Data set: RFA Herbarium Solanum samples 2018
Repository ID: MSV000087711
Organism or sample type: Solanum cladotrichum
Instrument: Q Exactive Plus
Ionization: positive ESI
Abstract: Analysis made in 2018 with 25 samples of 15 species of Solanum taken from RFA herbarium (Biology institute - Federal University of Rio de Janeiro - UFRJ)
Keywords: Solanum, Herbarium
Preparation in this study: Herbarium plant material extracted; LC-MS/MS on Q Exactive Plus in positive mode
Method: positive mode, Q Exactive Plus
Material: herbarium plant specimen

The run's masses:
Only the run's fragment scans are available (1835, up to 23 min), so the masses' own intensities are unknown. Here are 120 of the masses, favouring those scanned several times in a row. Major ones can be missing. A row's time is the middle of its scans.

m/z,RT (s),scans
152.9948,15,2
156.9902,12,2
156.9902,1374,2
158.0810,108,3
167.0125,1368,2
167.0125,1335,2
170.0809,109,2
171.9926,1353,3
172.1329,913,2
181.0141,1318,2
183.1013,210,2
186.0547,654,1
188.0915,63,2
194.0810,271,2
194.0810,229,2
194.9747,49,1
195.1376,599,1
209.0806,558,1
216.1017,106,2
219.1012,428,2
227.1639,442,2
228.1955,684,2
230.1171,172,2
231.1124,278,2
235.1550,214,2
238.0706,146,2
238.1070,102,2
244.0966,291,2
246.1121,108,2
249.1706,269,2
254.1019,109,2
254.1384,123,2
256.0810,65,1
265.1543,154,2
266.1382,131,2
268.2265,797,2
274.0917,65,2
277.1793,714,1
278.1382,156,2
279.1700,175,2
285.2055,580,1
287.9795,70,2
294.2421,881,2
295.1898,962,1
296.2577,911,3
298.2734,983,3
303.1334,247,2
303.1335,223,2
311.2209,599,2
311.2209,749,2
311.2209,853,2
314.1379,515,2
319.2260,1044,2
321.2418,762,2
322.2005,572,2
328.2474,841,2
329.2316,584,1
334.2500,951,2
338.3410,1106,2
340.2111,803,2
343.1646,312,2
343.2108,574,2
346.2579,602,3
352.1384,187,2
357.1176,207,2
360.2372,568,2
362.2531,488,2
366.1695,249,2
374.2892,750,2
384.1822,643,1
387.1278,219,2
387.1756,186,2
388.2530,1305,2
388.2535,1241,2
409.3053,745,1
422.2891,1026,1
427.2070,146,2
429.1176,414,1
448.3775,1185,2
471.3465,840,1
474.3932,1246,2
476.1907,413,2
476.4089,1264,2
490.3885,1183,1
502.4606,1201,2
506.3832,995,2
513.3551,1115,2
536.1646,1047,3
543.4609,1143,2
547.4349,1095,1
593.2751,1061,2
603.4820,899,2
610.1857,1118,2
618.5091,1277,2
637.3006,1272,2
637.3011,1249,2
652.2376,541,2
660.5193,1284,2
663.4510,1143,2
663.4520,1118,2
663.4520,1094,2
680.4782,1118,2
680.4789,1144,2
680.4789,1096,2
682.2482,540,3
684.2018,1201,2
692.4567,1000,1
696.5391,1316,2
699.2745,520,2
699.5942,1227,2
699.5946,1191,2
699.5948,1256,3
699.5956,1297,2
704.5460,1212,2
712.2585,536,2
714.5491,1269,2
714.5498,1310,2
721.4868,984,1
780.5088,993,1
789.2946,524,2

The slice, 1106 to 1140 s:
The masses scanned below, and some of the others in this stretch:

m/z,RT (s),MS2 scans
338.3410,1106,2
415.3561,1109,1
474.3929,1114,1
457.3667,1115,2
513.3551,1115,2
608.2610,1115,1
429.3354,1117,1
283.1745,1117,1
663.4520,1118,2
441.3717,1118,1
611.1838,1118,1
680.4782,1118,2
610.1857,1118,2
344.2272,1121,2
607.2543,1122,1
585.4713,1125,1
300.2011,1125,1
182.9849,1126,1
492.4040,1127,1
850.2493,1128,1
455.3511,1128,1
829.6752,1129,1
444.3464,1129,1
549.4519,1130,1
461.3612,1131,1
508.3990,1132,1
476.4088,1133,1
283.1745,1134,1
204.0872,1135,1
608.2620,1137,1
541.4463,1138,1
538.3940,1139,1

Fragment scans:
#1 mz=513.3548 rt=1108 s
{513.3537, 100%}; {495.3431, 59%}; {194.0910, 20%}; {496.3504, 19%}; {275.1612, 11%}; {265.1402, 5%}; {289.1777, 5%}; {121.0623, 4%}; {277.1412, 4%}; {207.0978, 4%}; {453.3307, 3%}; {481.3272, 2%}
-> Tentative composition C30H50NaO5+.
Peak formulas, by exact mass:
- 121.0623 C6H10NaO+
- 265.1402 C13H22NaO4+
- 275.1612 C15H24NaO3+
- 277.1412 C14H22NaO4+
- 289.1777 C16H26NaO3+
- 481.3272 C29H46NaO4+ loss of CH4O
- 495.3431 C30H48NaO4+ loss of H2O
- 496.3504 C30H49NaO4+•
- 513.3537 C30H50NaO5+ (precursor)

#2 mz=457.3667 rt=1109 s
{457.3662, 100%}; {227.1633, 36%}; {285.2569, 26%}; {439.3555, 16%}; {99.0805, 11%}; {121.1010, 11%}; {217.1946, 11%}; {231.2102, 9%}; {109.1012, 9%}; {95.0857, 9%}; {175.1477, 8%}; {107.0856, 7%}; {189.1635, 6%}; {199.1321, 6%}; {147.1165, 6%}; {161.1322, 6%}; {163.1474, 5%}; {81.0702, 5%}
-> The ion is C30H49O3+.
Peak formulas, by exact mass:
- 81.0702 C6H9+
- 95.0857 C7H11+
- 99.0805 C6H11O+
- 107.0856 C8H11+
- 109.1012 C8H13+
- 121.1010 C9H13+
- 147.1165 C11H15+
- 161.1322 C12H17+
- 163.1474 C12H19+
- 175.1477 C13H19+
- 189.1635 C14H21+
- 199.1321 C11H19O3+
- 217.1946 C16H25+
- 227.1633 C13H23O3+
- 231.2102 C17H27+
- 285.2569 C21H33+
- 439.3555 C30H47O2+ loss of H2O
- 457.3662 C30H49O3+ (precursor)

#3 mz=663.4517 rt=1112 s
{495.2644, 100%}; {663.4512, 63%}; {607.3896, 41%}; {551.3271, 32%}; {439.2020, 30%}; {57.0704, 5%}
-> Tris(2,4-di-tert-butylphenyl)phosphate, C42H63O4P, [M+H]+, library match (level 2). SMILES CC(C)(C)c1ccc(OP(=O)(Oc2ccc(C(C)(C)C)cc2C(C)(C)C)Oc2ccc(C(C)(C)C)cc2C(C)(C)C)c(C(C)(C)C)c1.
Peak formulas, by exact mass:
- 439.2020 C26H32O4P+
- 495.2644 C30H40O4P+
- 551.3271 C34H48O4P+
- 607.3896 C38H56O4P+ loss of C4H8
- 663.4512 C42H64O4P+ (precursor)

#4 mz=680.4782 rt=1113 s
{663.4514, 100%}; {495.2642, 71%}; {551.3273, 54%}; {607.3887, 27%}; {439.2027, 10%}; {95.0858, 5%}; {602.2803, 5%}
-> Appears at about the same time as scan 3, and together they fit one molecule, C42H63O4P, as [M+H]+ there and [M+NH4]+ here. [M+NH4]+ of C42H63O4P, probably Tris(2,4-di-tert-butylphenyl)phosphate, CC(C)(C)c1ccc(OP(=O)(Oc2ccc(C(C)(C)C)cc2C(C)(C)C)Oc2ccc(C(C)(C)C)cc2C(C)(C)C)c(C(C)(C)C)c1.
Chance of each structure for C42H63O4P [M+NH4]+:
- Tris(2,4-di-tert-butylphenyl)phosphate, CC(C)(C)c1ccc(OP(=O)(Oc2ccc(C(C)(C)C)cc2C(C)(C)C)Oc2ccc(C(C)(C)C)cc2C(C)(C)C)c(C(C)(C)C)c1 (0.72)
- tris(3,5-ditert-butylphenyl) phosphate, CC(C)(C)c1cc(OP(=O)(Oc2cc(C(C)(C)C)cc(C(C)(C)C)c2)Oc2cc(C(C)(C)C)cc(C(C)(C)C)c2)cc(C(C)(C)C)c1 (0.04)
- none of these (0.24)
Peak formulas, by exact mass:
- 95.0858 C7H11+
- 439.2027 C26H32O4P+
- 495.2642 C30H40O4P+
- 551.3273 C34H48O4P+
- 607.3887 C38H56O4P+ loss of C4H11N
- 663.4514 C42H64O4P+ loss of NH3

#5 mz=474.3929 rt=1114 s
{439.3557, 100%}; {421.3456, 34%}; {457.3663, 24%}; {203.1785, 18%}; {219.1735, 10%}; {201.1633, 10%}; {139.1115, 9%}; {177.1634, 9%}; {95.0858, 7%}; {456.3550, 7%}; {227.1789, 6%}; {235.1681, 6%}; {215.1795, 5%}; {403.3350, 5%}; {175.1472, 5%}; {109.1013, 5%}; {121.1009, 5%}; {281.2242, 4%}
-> The ion is C30H52NO3+.
Peak formulas, by exact mass:
- 95.0858 C7H11+
- 109.1013 C8H13+
- 121.1009 C9H13+
- 139.1115 C9H15O+
- 175.1472 C13H19+
- 177.1634 C13H21+
- 201.1633 C15H21+
- 203.1785 C15H23+
- 215.1795 C16H23+
- 219.1735 C15H23O+
- 227.1789 C17H23+
- 235.1681 C15H23O2+
- 403.3350 C30H43+
- 421.3456 C30H45O+ loss of 2 H2O + NH3
- 439.3557 C30H47O2+ loss of H2O + NH3
- 457.3663 C30H49O3+ loss of NH3

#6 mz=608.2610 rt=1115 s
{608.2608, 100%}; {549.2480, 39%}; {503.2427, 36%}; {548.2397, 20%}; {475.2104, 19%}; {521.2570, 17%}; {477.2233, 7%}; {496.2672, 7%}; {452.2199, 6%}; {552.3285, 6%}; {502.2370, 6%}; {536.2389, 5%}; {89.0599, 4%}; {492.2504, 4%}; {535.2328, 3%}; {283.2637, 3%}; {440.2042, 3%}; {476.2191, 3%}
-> Mass differences fit C2H4O2 to 548.2397. Low-mass fragments fit 89.0599 C4H9O2+.

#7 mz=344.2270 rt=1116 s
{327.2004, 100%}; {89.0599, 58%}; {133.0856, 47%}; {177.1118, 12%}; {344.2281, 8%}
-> heptaethylene glycol, OCCOCCOCCOCCOCCOCCOCCO; C14H30O8, [M+NH4]+. No standard was run. Class: Organooxygen compounds.
Chance of each structure for C14H30O8 [M+NH4]+:
- heptaethylene glycol, OCCOCCOCCOCCOCCOCCOCCO (0.95)
- none of these (0.05)
Peak formulas, by exact mass:
- 89.0599 C4H9O2+
- 133.0856 C6H13O3+
- 177.1118 C8H17O4+
- 327.2004 C14H31O8+ loss of NH3
- 344.2281 C14H34NO8+ (precursor)

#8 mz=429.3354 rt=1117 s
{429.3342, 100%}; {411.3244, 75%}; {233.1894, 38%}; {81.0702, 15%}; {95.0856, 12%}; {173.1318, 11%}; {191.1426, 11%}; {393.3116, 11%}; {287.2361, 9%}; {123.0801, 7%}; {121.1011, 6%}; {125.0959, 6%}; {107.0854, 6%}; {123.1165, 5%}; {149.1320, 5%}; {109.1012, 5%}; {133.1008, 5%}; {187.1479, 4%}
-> The ion is C28H45O3+.
Peak formulas, by exact mass:
- 81.0702 C6H9+
- 95.0856 C7H11+
- 107.0854 C8H11+
- 109.1012 C8H13+
- 121.1011 C9H13+
- 123.0801 C8H11O+
- 123.1165 C9H15+
- 125.0959 C8H13O+
- 133.1008 C10H13+
- 149.1320 C11H17+
- 173.1318 C13H17+
- 187.1479 C14H19+
- 191.1426 C13H19O+
- 233.1894 C16H25O+
- 287.2361 C20H31O+
- 411.3244 C28H43O2+ loss of H2O
- 429.3342 C28H45O3+ (precursor)

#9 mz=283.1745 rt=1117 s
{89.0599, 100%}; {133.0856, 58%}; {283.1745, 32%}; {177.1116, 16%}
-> Putatively Hexaethylene glycol (C12H26O7, [M+H]+): OCCOCCOCCOCCOCCOCCO Stereochemistry is not determined. (Organic oxygen compounds / Organooxygen compounds).
Peak formulas, by exact mass:
- 89.0599 C4H9O2+
- 133.0856 C6H13O3+
- 177.1116 C8H17O4+
- 283.1745 C12H27O7+ (precursor)

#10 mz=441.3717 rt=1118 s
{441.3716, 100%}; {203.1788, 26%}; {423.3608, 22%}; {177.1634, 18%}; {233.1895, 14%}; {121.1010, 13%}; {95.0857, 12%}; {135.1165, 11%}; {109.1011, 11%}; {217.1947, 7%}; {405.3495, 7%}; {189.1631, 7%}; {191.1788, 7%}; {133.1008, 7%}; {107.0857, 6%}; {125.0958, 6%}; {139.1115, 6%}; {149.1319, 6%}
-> The ion is C30H49O2+.
Peak formulas, by exact mass:
- 95.0857 C7H11+
- 107.0857 C8H11+
- 109.1011 C8H13+
- 121.1010 C9H13+
- 125.0958 C8H13O+
- 133.1008 C10H13+
- 135.1165 C10H15+
- 139.1115 C9H15O+
- 149.1319 C11H17+
- 177.1634 C13H21+
- 189.1631 C14H21+
- 191.1788 C14H23+
- 203.1788 C15H23+
- 217.1947 C16H25+
- 233.1895 C16H25O+
- 423.3608 C30H47O+ loss of H2O
- 441.3716 C30H49O2+ (precursor)

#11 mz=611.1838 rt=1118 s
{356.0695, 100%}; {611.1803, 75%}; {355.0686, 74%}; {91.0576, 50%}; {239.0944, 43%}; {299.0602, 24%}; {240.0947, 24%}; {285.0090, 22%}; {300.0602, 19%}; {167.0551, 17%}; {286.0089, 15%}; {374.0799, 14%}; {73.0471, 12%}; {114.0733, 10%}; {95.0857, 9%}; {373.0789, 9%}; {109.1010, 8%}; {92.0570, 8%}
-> Low-mass fragments fit 109.1010 C8H13+, 95.0857 C7H11+.

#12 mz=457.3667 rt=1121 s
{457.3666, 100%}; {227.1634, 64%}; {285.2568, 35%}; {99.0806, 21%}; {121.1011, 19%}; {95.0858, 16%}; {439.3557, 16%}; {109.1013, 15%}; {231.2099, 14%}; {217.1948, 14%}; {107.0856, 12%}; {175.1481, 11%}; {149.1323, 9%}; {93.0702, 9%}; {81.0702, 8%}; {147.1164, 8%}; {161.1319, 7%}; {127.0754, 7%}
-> The ion is C30H49O3+.
Peak formulas, by exact mass:
- 81.0702 C6H9+
- 93.0702 C7H9+
- 95.0858 C7H11+
- 99.0806 C6H11O+
- 107.0856 C8H11+
- 109.1013 C8H13+
- 121.1011 C9H13+
- 127.0754 C7H11O2+
- 147.1164 C11H15+
- 149.1323 C11H17+
- 161.1319 C12H17+
- 175.1481 C13H19+
- 217.1948 C16H25+
- 227.1634 C13H23O3+
- 231.2099 C17H27+
- 285.2568 C21H33+
- 439.3557 C30H47O2+ loss of H2O
- 457.3666 C30H49O3+ (precursor)

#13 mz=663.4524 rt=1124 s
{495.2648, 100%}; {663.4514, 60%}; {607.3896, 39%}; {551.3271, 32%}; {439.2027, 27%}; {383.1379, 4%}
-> C42H63O4P, seen as [M+H]+. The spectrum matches Tris(2,4-di-tert-butylphenyl)phosphate, CC(C)(C)c1cc(C(C)(C)C)ccc1OP(=O)(Oc1ccc(C(C)(C)C)cc1C(C)(C)C)Oc1ccc(C(C)(C)C)cc1C(C)(C)C (MSI level 2).
Peak formulas, by exact mass:
- 439.2027 C26H32O4P+
- 495.2648 C30H40O4P+
- 551.3271 C34H48O4P+
- 607.3896 C38H56O4P+ loss of C4H8
- 663.4514 C42H64O4P+ (precursor)

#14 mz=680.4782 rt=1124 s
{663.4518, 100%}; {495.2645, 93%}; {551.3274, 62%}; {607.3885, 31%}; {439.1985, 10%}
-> Appears at about the same time as scan 3, and the two masses fit one molecule, C42H63O4P, as [M+H]+ there and [M+NH4]+ here. [M+NH4]+ of C42H63O4P, probably Tris(2,4-di-tert-butylphenyl)phosphate, CC(C)(C)c1ccc(OP(=O)(Oc2ccc(C(C)(C)C)cc2C(C)(C)C)Oc2ccc(C(C)(C)C)cc2C(C)(C)C)c(C(C)(C)C)c1. Class: Organic phosphoric acids and derivatives.
Chance of each structure for C42H63O4P [M+NH4]+:
- Tris(2,4-di-tert-butylphenyl)phosphate, CC(C)(C)c1ccc(OP(=O)(Oc2ccc(C(C)(C)C)cc2C(C)(C)C)Oc2ccc(C(C)(C)C)cc2C(C)(C)C)c(C(C)(C)C)c1 (0.72)
- tris(3,5-ditert-butylphenyl) phosphate, CC(C)(C)c1cc(OP(=O)(Oc2cc(C(C)(C)C)cc(C(C)(C)C)c2)Oc2cc(C(C)(C)C)cc(C(C)(C)C)c2)cc(C(C)(C)C)c1 (0.04)
- none of these (0.24)
Peak formulas, by exact mass:
- 495.2645 C30H40O4P+
- 551.3274 C34H48O4P+
- 607.3885 C38H56O4P+ loss of C4H11N
- 663.4518 C42H64O4P+ loss of NH3

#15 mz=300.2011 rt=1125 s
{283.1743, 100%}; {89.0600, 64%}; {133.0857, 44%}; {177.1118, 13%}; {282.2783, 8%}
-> Hexaethylene glycol, OCCOCCOCCOCCOCCOCCO; C12H26O7, [M+NH4]+. No standard was run. Class: Organooxygen compounds.
Chance of each structure for C12H26O7 [M+NH4]+:
- Hexaethylene glycol, OCCOCCOCCOCCOCCOCCO (0.94)
- none of these (0.06)
Peak formulas, by exact mass:
- 89.0600 C4H9O2+
- 133.0857 C6H13O3+
- 283.1743 C12H27O7+ loss of NH3

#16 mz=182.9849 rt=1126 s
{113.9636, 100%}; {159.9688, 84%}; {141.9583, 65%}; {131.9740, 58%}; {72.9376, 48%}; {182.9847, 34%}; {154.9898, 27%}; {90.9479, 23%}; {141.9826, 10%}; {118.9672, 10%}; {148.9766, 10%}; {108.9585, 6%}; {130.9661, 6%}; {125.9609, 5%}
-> Reads as inorganic or metal-containing ion.

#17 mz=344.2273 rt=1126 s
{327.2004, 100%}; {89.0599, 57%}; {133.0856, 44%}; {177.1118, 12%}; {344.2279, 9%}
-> heptaethylene glycol, OCCOCCOCCOCCOCCOCCOCCO; C14H30O8, [M+NH4]+. No standard was run. Class: Organooxygen compounds.
Chance of each structure for C14H30O8 [M+NH4]+:
- heptaethylene glycol, OCCOCCOCCOCCOCCOCCOCCO (0.95)
- none of these (0.05)
Peak formulas, by exact mass:
- 89.0599 C4H9O2+
- 133.0856 C6H13O3+
- 177.1118 C8H17O4+
- 327.2004 C14H31O8+ loss of NH3
- 344.2279 C14H34NO8+ (precursor)

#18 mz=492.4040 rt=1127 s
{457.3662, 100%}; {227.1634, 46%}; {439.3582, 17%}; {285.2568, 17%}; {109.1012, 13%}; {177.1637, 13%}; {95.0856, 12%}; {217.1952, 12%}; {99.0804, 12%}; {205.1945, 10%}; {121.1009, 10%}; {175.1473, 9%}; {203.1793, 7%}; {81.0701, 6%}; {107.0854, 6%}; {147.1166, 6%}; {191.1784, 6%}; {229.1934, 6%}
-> The ion is C30H54NO4+.
Peak formulas, by exact mass:
- 81.0701 C6H9+
- 95.0856 C7H11+
- 99.0804 C6H11O+
- 107.0854 C8H11+
- 109.1012 C8H13+
- 121.1009 C9H13+
- 147.1166 C11H15+
- 175.1473 C13H19+
- 177.1637 C13H21+
- 191.1784 C14H23+
- 203.1793 C15H23+
- 205.1945 C15H25+
- 217.1952 C16H25+
- 227.1634 C13H23O3+
- 285.2568 C21H33+
- 457.3662 C30H49O3+ loss of H2O + NH3

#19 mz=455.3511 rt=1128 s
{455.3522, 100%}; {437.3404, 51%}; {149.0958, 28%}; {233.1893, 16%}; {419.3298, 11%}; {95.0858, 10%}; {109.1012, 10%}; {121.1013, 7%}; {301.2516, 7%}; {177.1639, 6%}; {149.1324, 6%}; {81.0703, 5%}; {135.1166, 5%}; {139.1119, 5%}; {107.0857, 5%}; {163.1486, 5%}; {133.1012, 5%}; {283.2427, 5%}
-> The ion is C30H47O3+.
Peak formulas, by exact mass:
- 81.0703 C6H9+
- 95.0858 C7H11+
- 107.0857 C8H11+
- 109.1012 C8H13+
- 121.1013 C9H13+
- 133.1012 C10H13+
- 135.1166 C10H15+
- 139.1119 C9H15O+
- 149.0958 C10H13O+
- 149.1324 C11H17+
- 163.1486 C12H19+
- 177.1639 C13H21+
- 233.1893 C16H25O+
- 301.2516 C21H33O+
- 419.3298 C30H43O+ loss of 2 H2O
- 437.3404 C30H45O2+ loss of H2O
- 455.3522 C30H47O3+ (precursor)

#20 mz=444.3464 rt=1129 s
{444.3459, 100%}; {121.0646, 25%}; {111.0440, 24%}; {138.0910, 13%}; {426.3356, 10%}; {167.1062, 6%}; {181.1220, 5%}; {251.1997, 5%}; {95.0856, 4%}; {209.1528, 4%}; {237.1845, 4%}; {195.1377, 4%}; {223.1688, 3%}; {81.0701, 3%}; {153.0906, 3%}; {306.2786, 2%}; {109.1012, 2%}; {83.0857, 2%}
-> Tentative composition C28H46NO3+.
Peak formulas, by exact mass:
- 81.0701 C6H9+
- 83.0857 C6H11+
- 95.0856 C7H11+
- 109.1012 C8H13+
- 111.0440 C6H7O2+
- 121.0646 C8H9O+
- 138.0910 C8H12NO+
- 153.0906 C9H13O2+
- 167.1062 C10H15O2+
- 181.1220 C11H17O2+
- 195.1377 C12H19O2+
- 209.1528 C13H21O2+
- 223.1688 C14H23O2+
- 237.1845 C15H25O2+
- 251.1997 C16H27O2+
- 306.2786 C20H36NO+
- 426.3356 C28H44NO2+ loss of H2O
- 444.3459 C28H46NO3+ (precursor)

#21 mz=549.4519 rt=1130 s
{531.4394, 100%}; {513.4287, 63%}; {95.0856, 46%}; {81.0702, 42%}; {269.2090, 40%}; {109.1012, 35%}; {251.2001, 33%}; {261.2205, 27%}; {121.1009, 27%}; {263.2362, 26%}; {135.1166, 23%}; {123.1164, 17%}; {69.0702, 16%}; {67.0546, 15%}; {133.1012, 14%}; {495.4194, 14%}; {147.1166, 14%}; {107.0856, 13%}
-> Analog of Panaxadiol (CC1(C)CCCC(C)(C2CCC3(C)C2C(O)CC2C4(C)CCC(O)C(C)(C)C4CCC23C)O1); mass difference +88.0524, +C4H8O2. Ion C34H61O5+, neutral C34H60O5. The link is tentative.
Peak formulas, by exact mass:
- 67.0546 C5H7+
- 69.0702 C5H9+
- 81.0702 C6H9+
- 95.0856 C7H11+
- 107.0856 C8H11+
- 109.1012 C8H13+
- 121.1009 C9H13+
- 123.1164 C9H15+
- 133.1012 C10H13+
- 135.1166 C10H15+
- 147.1166 C11H15+
- 251.2001 C16H27O2+
- 495.4194 C34H55O2+ loss of 3 H2O
- 513.4287 C34H57O3+ loss of 2 H2O
- 531.4394 C34H59O4+ loss of H2O

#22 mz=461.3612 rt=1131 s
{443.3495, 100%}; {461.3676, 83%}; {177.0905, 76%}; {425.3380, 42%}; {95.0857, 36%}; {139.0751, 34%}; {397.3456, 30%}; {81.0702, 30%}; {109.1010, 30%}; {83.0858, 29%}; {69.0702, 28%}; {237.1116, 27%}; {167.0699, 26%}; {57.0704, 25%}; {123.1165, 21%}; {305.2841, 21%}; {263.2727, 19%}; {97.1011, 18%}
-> Mass differences fit CH2O2 + H2O to 397.3456. Low-mass fragments fit 139.0751 C8H11O2+, 123.1165 C9H15+, 109.1010 C8H13+, 97.1011 C7H13+, 95.0857 C7H11+, 83.0858 C6H11+, 81.0702 C6H9+, 69.0702 C5H9+.

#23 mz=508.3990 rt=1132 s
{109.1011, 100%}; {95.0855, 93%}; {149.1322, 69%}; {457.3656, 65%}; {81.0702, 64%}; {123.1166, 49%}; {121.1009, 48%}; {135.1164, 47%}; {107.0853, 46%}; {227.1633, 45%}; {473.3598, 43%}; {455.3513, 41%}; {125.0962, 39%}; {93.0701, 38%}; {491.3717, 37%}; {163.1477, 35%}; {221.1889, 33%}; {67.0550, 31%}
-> The ion is C30H54NO5+.
Peak formulas, by exact mass:
- 67.0550 C5H7+
- 81.0702 C6H9+
- 93.0701 C7H9+
- 95.0855 C7H11+
- 107.0853 C8H11+
- 109.1011 C8H13+
- 121.1009 C9H13+
- 123.1166 C9H15+
- 125.0962 C8H13O+
- 135.1164 C10H15+
- 149.1322 C11H17+
- 163.1477 C12H19+
- 221.1889 C15H25O+
- 227.1633 C13H23O3+
- 455.3513 C30H47O3+ loss of 2 H2O + NH3
- 491.3717 C30H51O5+ loss of NH3

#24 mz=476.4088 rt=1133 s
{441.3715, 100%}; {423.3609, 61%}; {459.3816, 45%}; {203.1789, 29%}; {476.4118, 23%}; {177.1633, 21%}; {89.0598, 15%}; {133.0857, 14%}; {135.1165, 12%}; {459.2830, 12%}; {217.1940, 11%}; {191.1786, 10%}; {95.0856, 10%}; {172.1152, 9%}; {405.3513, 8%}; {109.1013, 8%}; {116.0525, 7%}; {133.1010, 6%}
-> Ion C30H54NO3+, likely [M+NH4]+ of C30H50O3; structure open.
Peak formulas, by exact mass:
- 95.0856 C7H11+
- 109.1013 C8H13+
- 133.1010 C10H13+
- 135.1165 C10H15+
- 177.1633 C13H21+
- 191.1786 C14H23+
- 203.1789 C15H23+
- 217.1940 C16H25+
- 405.3513 C30H45+
- 423.3609 C30H47O+ loss of 2 H2O + NH3
- 441.3715 C30H49O2+ loss of H2O + NH3
- 459.3816 C30H51O3+ loss of NH3
- 476.4118 C30H54NO3+ (precursor)

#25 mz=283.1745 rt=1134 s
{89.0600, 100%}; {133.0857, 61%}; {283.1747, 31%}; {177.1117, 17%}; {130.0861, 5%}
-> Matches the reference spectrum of Hexaethylene glycol. Formula C12H26O7, ion [M+H]+, structure OCCOCCOCCOCCOCCOCCO. (Organic oxygen compounds / Organooxygen compounds).
Peak formulas, by exact mass:
- 89.0600 C4H9O2+
- 133.0857 C6H13O3+
- 177.1117 C8H17O4+
- 283.1747 C12H27O7+ (precursor)

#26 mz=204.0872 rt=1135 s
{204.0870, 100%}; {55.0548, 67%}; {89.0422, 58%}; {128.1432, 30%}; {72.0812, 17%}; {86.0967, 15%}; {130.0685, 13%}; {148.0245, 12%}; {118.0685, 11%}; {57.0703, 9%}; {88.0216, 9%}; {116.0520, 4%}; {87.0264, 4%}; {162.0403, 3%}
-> The ion is C9H18NS2+.
Peak formulas, by exact mass:
- 55.0548 C4H7+
- 57.0703 C4H9+
- 72.0812 C4H10N+
- 86.0967 C5H12N+
- 87.0264 C4H7S+
- 88.0216 C3H6NS+
- 89.0422 C4H9S+
- 116.0520 C5H10NS+ loss of C4H8S
- 118.0685 C5H12NS+ loss of C4H6S
- 128.1432 C8H18N+ loss of CS2
- 130.0685 C6H12NS+ loss of C3H6S
- 148.0245 C5H10NS2+ loss of C4H8
- 162.0403 C6H12NS2+ loss of C3H6
- 204.0870 C9H18NS2+ (precursor)

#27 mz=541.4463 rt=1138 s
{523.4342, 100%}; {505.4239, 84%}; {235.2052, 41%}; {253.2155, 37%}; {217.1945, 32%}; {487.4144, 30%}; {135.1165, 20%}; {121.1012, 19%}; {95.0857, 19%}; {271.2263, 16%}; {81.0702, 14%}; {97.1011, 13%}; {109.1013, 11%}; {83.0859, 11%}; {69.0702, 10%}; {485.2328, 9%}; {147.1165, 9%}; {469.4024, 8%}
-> The ion is C32H61O6+.
Peak formulas, by exact mass:
- 69.0702 C5H9+
- 81.0702 C6H9+
- 83.0859 C6H11+
- 95.0857 C7H11+
- 97.1011 C7H13+
- 109.1013 C8H13+
- 121.1012 C9H13+
- 135.1165 C10H15+
- 147.1165 C11H15+
- 217.1945 C16H25+
- 235.2052 C16H27O+
- 253.2155 C16H29O2+
- 271.2263 C16H31O3+
- 469.4024 C32H53O2+
- 487.4144 C32H55O3+ loss of 3 H2O
- 505.4239 C32H57O4+ loss of 2 H2O
- 523.4342 C32H59O5+ loss of H2O

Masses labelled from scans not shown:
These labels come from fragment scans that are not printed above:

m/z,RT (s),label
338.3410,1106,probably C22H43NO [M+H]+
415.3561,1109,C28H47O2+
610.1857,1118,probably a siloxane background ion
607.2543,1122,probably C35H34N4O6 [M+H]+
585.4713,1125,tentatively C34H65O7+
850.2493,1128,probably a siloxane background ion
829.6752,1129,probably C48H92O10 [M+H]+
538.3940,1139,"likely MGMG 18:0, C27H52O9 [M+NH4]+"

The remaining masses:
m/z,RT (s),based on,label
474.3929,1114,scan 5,C30H52NO3+
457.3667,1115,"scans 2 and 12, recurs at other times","C30H49O3+ (perhaps background, or a peak's tail)"
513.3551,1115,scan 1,tentatively C30H50NaO5+
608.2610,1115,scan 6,unknown
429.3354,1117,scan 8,C28H45O3+
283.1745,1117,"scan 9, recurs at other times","putatively Hexaethylene glycol, C12H26O7 [M+H]+, usually a lab contaminant (perhaps background, or a peak's tail)"
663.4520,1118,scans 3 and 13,"putatively Tris(2,4-di-tert-butylphenyl)phosphate, C42H63O4P [M+H]+, usually a lab contaminant"
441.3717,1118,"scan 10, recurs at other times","C30H49O2+ (perhaps background, or a peak's tail)"
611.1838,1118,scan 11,unknown
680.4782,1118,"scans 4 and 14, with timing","probably [M+NH4]+ of the molecule that gives 663.4520 (putatively Tris(2,4-di-tert-butylphenyl)phosphate), usually a lab contaminant"
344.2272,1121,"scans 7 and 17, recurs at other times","heptaethylene glycol, C14H30O8 [M+NH4]+, usually a lab contaminant (perhaps background, or a peak's tail)"
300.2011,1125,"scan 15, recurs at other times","Hexaethylene glycol, C12H26O7 [M+NH4]+, usually a lab contaminant (perhaps background, or a peak's tail)"
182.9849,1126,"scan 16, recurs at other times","probably an inorganic or metal-containing ion (perhaps background, or a peak's tail)"
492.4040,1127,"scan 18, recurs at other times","C30H54NO4+ (perhaps background, or a peak's tail)"
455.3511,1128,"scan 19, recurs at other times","C30H47O3+ (perhaps background, or a peak's tail)"
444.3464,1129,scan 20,tentatively C28H46NO3+
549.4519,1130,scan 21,C34H61O5+
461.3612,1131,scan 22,unknown
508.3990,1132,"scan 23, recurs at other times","C30H54NO5+ (perhaps background, or a peak's tail)"
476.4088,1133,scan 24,probably C30H50O3 [M+NH4]+
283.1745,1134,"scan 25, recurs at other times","putatively Hexaethylene glycol, C12H26O7 [M+H]+, usually a lab contaminant (perhaps background, or a peak's tail)"
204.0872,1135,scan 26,C9H18NS2+
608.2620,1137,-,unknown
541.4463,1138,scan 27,C32H61O6+

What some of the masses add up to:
- At 1118 s, 2 masses probably come from one molecule, putatively Tris(2,4-di-tert-butylphenyl)phosphate (C42H63O4P), usually a lab contaminant: 663.4520 [M+H]+ and 680.4782 [M+NH4]+.